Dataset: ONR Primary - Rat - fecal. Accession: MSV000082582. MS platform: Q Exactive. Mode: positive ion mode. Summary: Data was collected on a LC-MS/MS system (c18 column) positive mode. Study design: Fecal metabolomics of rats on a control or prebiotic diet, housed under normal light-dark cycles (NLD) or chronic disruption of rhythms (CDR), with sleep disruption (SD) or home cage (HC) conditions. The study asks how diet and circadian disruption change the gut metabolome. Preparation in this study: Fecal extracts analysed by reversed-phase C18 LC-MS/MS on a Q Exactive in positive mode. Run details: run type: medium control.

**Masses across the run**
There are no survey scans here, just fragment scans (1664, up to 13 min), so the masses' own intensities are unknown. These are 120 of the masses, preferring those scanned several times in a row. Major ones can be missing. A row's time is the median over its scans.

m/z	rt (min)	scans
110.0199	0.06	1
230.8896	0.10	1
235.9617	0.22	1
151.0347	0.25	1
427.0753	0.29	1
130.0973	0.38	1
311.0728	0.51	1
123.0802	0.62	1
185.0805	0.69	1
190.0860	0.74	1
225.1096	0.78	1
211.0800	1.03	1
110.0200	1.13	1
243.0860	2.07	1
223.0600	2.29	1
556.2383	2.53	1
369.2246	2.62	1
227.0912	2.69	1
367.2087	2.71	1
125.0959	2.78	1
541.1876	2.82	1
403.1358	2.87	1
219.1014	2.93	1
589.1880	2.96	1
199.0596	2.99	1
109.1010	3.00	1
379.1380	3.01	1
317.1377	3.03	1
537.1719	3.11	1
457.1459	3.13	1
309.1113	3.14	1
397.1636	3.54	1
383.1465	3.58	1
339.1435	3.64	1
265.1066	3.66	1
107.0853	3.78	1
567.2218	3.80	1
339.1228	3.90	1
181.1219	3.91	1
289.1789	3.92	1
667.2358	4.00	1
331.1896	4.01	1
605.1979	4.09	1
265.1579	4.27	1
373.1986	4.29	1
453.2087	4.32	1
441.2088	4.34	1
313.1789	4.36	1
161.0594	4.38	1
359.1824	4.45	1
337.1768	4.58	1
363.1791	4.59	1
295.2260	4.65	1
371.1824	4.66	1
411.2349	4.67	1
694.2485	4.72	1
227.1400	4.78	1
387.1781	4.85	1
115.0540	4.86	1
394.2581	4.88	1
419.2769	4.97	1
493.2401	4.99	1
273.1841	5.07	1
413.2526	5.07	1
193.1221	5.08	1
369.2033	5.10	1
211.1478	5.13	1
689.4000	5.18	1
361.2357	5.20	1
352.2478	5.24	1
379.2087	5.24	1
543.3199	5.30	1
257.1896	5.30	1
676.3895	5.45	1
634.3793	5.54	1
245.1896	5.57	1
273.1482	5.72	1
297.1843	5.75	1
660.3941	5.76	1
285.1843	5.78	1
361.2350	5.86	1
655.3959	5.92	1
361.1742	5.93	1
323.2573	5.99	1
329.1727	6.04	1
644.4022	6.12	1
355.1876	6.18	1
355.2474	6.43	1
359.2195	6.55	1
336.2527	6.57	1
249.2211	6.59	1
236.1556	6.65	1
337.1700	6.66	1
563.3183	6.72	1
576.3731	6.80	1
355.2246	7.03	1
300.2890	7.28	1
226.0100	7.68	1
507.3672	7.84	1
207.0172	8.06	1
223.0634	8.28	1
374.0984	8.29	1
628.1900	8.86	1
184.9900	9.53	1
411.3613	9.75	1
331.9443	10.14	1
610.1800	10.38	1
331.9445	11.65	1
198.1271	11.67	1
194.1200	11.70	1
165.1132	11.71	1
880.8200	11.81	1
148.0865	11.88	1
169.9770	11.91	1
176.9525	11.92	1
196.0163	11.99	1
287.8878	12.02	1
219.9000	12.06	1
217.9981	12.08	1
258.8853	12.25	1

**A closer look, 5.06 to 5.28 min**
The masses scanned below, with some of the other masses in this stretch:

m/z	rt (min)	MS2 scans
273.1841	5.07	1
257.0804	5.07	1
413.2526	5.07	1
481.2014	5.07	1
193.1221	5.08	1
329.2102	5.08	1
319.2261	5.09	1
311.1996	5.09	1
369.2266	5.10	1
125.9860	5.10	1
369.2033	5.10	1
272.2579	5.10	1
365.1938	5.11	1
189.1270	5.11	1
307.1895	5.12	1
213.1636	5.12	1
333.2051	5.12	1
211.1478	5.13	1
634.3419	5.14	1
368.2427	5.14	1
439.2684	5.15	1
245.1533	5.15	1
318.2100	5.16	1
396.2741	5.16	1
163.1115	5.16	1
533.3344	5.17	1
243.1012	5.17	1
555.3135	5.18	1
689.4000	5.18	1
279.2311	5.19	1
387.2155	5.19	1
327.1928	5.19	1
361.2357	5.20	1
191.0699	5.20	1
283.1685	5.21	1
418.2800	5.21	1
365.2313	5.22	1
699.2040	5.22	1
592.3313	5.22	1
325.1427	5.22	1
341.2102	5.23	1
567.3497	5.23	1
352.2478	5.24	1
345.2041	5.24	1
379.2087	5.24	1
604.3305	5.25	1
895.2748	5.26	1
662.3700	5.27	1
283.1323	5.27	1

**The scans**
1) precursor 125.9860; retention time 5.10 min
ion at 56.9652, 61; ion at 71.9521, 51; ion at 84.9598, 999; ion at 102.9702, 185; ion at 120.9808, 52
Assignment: Probably not a sample metabolite as such: calcium adduct ion, CaC3H4NO2+.

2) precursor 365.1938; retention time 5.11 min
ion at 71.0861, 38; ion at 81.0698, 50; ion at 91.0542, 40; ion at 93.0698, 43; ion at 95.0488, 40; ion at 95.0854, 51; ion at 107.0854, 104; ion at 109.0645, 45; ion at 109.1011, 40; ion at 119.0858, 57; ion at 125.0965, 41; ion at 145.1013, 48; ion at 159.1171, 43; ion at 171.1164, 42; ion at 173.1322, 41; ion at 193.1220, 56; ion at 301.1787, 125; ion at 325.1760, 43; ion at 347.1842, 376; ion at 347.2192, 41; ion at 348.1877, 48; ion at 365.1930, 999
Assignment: Mass differences fit H2O to 347.1842, CH2O2 + H2O to 301.1787. Small ions: 145.1013 C11H13+, 119.0858 C9H11+, 107.0854 C8H11+, 95.0854 C7H11+, 81.0698 C6H9+. Tentative formulas, best first: C19H26N4NaO2+ 0.18. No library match.

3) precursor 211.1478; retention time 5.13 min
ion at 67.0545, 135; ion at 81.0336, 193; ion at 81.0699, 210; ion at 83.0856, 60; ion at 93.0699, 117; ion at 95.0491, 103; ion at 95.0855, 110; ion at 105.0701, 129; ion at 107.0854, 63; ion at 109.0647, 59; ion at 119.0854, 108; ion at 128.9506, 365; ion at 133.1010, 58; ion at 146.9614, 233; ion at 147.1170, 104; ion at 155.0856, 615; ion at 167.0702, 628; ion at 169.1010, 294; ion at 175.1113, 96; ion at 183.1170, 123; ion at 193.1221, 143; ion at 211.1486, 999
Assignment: Mass differences fit C2H4 to 183.1170, C3H6 to 169.1010, C4H8 to 155.0856. Composition C16H19+; not identified further.

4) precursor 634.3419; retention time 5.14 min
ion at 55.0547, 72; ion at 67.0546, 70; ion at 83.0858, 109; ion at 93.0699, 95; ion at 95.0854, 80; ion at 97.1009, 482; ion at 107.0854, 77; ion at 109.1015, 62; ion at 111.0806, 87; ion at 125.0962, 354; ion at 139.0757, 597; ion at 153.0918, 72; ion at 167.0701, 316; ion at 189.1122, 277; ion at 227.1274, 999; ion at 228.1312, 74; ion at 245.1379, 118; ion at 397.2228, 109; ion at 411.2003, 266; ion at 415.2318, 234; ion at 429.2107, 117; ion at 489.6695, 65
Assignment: Ion formula probably C30H52NO13+.

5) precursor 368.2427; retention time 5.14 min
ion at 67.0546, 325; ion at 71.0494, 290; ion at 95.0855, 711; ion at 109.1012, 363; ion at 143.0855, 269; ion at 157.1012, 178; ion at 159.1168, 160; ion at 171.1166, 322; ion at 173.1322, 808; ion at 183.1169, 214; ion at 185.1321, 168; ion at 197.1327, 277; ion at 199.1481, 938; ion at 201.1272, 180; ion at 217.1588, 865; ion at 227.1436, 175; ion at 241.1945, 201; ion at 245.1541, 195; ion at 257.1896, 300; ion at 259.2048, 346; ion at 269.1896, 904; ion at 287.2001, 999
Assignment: Composition C20H34NO5+; not identified further.

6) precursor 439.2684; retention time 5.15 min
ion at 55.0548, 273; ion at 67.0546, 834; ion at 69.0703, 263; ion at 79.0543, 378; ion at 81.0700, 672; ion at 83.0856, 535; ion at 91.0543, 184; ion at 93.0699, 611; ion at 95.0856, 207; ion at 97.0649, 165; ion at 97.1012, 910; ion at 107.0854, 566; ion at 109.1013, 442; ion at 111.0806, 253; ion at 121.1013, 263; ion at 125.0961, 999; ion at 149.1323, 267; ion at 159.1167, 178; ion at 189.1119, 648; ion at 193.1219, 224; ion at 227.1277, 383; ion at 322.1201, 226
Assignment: Tentative formulas, best first: C24H39O7+ 0.81. If C24H39O7+: peaks explained: 125.0961 C8H13O+, 97.1012 C7H13+, 67.0546 C5H7+. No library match.

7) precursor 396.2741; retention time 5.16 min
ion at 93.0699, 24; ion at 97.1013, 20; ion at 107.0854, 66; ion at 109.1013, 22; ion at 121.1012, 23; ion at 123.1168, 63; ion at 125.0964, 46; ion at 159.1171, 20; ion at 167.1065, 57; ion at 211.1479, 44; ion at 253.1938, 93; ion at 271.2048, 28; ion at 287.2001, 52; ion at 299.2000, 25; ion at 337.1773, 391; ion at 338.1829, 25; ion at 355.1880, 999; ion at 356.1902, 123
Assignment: Ion formula probably C22H38NO5+. Some main peaks are unassigned, so the spectrum may be mixed.

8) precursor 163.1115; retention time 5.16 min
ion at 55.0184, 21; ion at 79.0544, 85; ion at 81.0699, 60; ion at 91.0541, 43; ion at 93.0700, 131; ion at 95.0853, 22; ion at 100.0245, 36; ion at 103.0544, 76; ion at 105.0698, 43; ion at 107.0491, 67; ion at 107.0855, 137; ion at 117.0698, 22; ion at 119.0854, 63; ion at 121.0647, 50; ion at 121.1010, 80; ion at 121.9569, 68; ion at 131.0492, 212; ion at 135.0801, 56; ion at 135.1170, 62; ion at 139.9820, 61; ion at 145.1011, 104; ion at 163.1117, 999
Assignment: Mass differences fit H2O to 145.1011, CO to 135.1170, C2H2O to 121.1010, C4H8 to 107.0491. Composition C11H15O+; not identified further.

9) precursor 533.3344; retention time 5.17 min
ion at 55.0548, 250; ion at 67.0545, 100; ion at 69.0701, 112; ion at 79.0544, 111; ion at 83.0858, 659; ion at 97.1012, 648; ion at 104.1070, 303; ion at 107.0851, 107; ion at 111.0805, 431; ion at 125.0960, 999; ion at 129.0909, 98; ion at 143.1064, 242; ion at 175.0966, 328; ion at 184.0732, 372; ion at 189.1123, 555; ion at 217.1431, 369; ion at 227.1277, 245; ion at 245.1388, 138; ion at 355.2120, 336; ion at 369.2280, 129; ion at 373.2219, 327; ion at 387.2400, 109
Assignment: Small ions: 125.0960 C8H13O+, 111.0805 C7H11O+, 104.1070 C5H14NO+, 97.1012 C7H13+, 83.0858 C6H11+. Tentative formulas, best first: C26H50N2O7P+ 0.58. The first would be C26H49N2O7P as [M+H]+. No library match.

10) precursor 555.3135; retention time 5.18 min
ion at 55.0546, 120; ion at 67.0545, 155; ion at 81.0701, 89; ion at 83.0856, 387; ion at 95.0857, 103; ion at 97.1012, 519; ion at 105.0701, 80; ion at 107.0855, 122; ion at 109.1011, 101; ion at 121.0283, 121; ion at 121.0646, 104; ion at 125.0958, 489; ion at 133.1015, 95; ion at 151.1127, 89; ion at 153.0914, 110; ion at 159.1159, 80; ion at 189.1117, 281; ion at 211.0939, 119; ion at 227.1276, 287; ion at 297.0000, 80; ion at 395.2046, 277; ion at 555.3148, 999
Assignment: Small ions: 125.0958 C8H13O+, 107.0855 C8H11+, 97.1012 C7H13+, 83.0856 C6H11+, 67.0545 C5H7+. Tentative formulas, best first: C27H48NaO10+ 0.15. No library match.

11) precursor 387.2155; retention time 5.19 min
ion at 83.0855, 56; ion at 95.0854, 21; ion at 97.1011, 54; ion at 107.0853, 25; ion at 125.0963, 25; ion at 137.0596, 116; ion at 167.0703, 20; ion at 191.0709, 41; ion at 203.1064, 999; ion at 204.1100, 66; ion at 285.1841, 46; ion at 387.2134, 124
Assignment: Small ions: 97.1011 C7H13+, 83.0855 C6H11+. Tentative formulas, best first: C23H31O5+ 0.74. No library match.

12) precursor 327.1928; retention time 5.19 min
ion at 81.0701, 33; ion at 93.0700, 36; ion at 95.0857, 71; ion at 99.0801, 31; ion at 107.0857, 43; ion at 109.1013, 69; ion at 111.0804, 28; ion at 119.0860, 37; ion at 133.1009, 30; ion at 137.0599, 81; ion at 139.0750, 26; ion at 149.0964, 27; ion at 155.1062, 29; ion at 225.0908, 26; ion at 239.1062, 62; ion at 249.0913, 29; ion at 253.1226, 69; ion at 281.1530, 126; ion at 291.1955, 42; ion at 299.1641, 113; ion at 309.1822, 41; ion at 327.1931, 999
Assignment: Mass differences fit H2O to 309.1822. Ion formula probably C19H28NaO3+. This ion alone may not settle the call.

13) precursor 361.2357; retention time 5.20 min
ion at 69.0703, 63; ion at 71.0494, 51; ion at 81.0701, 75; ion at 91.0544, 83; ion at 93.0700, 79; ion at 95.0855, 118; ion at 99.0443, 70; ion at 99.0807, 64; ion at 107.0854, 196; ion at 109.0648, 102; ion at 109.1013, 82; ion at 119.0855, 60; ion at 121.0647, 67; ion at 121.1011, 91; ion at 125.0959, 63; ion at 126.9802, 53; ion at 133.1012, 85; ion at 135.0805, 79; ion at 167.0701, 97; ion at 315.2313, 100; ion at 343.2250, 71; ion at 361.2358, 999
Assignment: Ion formula probably C22H33O4+.

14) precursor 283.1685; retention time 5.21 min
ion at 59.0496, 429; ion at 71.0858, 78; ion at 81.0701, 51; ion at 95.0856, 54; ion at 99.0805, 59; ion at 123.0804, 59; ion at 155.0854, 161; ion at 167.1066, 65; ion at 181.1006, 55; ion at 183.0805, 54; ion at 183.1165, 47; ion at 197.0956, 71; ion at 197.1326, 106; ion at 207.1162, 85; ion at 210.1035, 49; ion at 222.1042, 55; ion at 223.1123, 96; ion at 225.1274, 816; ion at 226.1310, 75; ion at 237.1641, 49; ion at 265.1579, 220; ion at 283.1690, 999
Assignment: Composition C19H23O2+; not identified further.

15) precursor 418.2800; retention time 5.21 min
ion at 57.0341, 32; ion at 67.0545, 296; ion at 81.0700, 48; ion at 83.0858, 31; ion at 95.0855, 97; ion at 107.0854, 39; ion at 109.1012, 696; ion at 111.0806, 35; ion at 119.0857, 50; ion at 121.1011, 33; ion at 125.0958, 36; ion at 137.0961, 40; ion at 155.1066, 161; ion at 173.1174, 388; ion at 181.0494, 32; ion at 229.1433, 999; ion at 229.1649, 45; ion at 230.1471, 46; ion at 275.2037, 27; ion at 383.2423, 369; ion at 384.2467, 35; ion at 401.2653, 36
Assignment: Assigned product ions: 383.2423 C21H35O6+, 229.1433 C12H21O4+, 173.1174 C9H17O3+, 109.1012 C8H13+. Ion formula probably C21H40NO7+.

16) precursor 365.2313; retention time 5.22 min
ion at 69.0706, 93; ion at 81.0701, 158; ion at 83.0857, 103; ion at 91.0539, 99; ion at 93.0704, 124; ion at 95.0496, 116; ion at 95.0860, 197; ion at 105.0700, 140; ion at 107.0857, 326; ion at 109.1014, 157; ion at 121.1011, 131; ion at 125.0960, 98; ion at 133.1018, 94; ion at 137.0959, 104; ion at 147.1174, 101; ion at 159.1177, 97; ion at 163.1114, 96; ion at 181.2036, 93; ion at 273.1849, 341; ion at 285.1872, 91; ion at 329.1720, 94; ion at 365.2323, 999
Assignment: Composition C21H33O5+; not identified further.

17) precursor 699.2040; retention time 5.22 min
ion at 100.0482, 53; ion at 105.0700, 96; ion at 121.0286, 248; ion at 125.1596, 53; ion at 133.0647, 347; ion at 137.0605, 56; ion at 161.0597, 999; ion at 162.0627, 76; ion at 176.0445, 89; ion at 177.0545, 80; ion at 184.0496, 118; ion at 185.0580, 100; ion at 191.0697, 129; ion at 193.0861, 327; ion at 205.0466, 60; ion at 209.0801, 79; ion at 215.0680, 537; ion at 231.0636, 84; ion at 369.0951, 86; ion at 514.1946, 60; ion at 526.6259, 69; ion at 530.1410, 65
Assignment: [M+Na]+ of C36H36O13; a weak lead is COc1cc(C(O)C(COC(=O)c2ccc(O)cc2)Oc2c(OC)cc(C=CCOC(=O)c3ccc(O)cc3)cc2OC)cc(OC)c1O or something close to it. Likely class: Furanoid lignans.
Structure candidates for C36H36O13 [M+Na]+, most likely first: COc1cc(C(O)C(COC(=O)c2ccc(O)cc2)Oc2c(OC)cc(C=CCOC(=O)c3ccc(O)cc3)cc2OC)cc(OC)c1O (25%); Quiquelignan f, COc1ccc(C(O)C(COC(=O)c2ccc(O)cc2)Oc2c(OC)cc(C=CCOC(=O)c3ccc(O)cc3)cc2OC)c(OC)c1O (10%); none of these (65%)

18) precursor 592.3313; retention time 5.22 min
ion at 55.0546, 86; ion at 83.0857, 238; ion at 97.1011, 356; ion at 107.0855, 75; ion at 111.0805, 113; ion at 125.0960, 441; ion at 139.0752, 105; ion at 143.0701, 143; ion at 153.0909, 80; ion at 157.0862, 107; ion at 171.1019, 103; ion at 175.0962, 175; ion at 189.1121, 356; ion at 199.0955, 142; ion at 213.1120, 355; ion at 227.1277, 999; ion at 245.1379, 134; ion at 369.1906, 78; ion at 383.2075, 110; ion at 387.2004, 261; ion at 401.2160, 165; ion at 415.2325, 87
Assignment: Assigned ions: 227.1277 C12H19O4+, 125.0960 C8H13O+, 97.1011 C7H13+. Ion formula probably C28H50NO12+.

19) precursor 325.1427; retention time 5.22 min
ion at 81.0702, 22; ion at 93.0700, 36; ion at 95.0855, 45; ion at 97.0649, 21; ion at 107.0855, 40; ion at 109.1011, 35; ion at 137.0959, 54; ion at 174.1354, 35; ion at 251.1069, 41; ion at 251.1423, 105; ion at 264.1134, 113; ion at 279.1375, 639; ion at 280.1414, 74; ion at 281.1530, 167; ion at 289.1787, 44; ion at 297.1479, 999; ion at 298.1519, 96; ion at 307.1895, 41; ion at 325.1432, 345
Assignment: Composition C20H21O4+; not identified further.

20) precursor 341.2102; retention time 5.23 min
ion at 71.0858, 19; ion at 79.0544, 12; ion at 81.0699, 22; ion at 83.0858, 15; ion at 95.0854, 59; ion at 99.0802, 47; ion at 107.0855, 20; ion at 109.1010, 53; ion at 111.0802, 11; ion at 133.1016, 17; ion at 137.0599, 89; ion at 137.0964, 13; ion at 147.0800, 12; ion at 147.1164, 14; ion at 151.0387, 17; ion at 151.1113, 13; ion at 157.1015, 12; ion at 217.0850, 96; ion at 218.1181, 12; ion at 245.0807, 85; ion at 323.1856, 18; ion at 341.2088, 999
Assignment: Small ions: 137.0599 C8H9O2+, 109.1010 C8H13+, 99.0802 C6H11O+, 95.0854 C7H11+, 81.0699 C6H9+. Formula: undetermined. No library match.

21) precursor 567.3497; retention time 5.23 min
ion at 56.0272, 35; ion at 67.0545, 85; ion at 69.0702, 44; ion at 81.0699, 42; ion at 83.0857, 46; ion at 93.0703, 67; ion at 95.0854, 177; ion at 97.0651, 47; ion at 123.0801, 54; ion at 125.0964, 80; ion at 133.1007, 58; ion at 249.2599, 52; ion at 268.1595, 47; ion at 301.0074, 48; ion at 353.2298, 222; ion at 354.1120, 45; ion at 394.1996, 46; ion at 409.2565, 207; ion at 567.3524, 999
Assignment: Small ions: 133.1007 C10H13+, 125.0964 C8H13O+, 95.0854 C7H11+, 93.0703 C7H9+, 67.0545 C5H7+. Formula: undetermined. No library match.

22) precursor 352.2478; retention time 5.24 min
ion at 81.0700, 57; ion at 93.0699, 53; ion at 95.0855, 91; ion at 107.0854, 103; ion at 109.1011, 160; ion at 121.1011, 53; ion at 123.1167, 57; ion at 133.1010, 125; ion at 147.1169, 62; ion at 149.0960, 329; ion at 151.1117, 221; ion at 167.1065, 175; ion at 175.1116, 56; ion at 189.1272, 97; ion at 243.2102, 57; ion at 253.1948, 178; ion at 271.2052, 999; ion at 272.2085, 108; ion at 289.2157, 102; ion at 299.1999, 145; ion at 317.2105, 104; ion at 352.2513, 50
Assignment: C20H34NO4+; most likely C20H30O4 as [M+NH4]+. No structure assigned.

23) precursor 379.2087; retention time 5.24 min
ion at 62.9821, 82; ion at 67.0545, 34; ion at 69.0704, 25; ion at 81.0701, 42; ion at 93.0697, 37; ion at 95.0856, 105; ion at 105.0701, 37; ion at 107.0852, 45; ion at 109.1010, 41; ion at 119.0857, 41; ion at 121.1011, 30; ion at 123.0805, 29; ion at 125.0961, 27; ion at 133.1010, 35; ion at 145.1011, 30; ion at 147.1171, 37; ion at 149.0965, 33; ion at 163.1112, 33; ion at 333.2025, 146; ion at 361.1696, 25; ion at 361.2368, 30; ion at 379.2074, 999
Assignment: Ion formula probably C19H32NaO6+.

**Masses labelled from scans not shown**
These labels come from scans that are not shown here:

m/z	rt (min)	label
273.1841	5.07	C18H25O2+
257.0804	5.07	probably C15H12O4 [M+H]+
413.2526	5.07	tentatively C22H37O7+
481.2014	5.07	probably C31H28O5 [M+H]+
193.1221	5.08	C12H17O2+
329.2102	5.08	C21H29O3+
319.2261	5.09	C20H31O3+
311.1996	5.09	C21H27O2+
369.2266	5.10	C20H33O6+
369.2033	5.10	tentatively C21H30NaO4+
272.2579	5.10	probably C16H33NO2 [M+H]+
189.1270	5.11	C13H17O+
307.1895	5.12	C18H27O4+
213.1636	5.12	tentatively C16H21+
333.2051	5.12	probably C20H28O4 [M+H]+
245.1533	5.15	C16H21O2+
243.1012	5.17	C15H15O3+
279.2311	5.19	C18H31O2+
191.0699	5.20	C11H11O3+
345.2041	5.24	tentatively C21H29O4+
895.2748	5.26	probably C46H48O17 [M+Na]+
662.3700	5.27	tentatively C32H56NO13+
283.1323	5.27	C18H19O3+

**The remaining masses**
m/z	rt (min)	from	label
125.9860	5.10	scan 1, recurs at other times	probably a calcium adduct ion (perhaps background, or a peak's tail)
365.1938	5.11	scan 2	not assigned
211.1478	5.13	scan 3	C16H19+
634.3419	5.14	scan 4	tentatively C30H52NO13+
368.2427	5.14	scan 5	C20H34NO5+
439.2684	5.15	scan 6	not assigned
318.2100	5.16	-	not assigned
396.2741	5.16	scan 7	tentatively C22H38NO5+ (the spectrum may be mixed)
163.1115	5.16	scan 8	C11H15O+
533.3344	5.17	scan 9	not assigned
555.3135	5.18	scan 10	not assigned
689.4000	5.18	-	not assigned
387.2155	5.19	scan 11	not assigned
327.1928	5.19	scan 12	tentatively C19H28NaO3+
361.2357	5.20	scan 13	tentatively C22H33O4+
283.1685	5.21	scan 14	C19H23O2+
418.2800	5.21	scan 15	tentatively C21H40NO7+
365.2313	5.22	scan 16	C21H33O5+
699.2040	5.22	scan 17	tentatively COc1cc(C(O)C(COC(=O)c2ccc(O)cc2)Oc2c(OC)cc(C=CCOC(=O)c3ccc(O)cc3)cc2OC)cc(OC)c1O or an isomer, C36H36O13 [M+Na]+
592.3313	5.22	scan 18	tentatively C28H50NO12+
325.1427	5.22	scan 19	C20H21O4+
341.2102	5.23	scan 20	not assigned
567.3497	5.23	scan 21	not assigned
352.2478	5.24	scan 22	probably C20H30O4 [M+NH4]+
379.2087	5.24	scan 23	tentatively C19H32NaO6+
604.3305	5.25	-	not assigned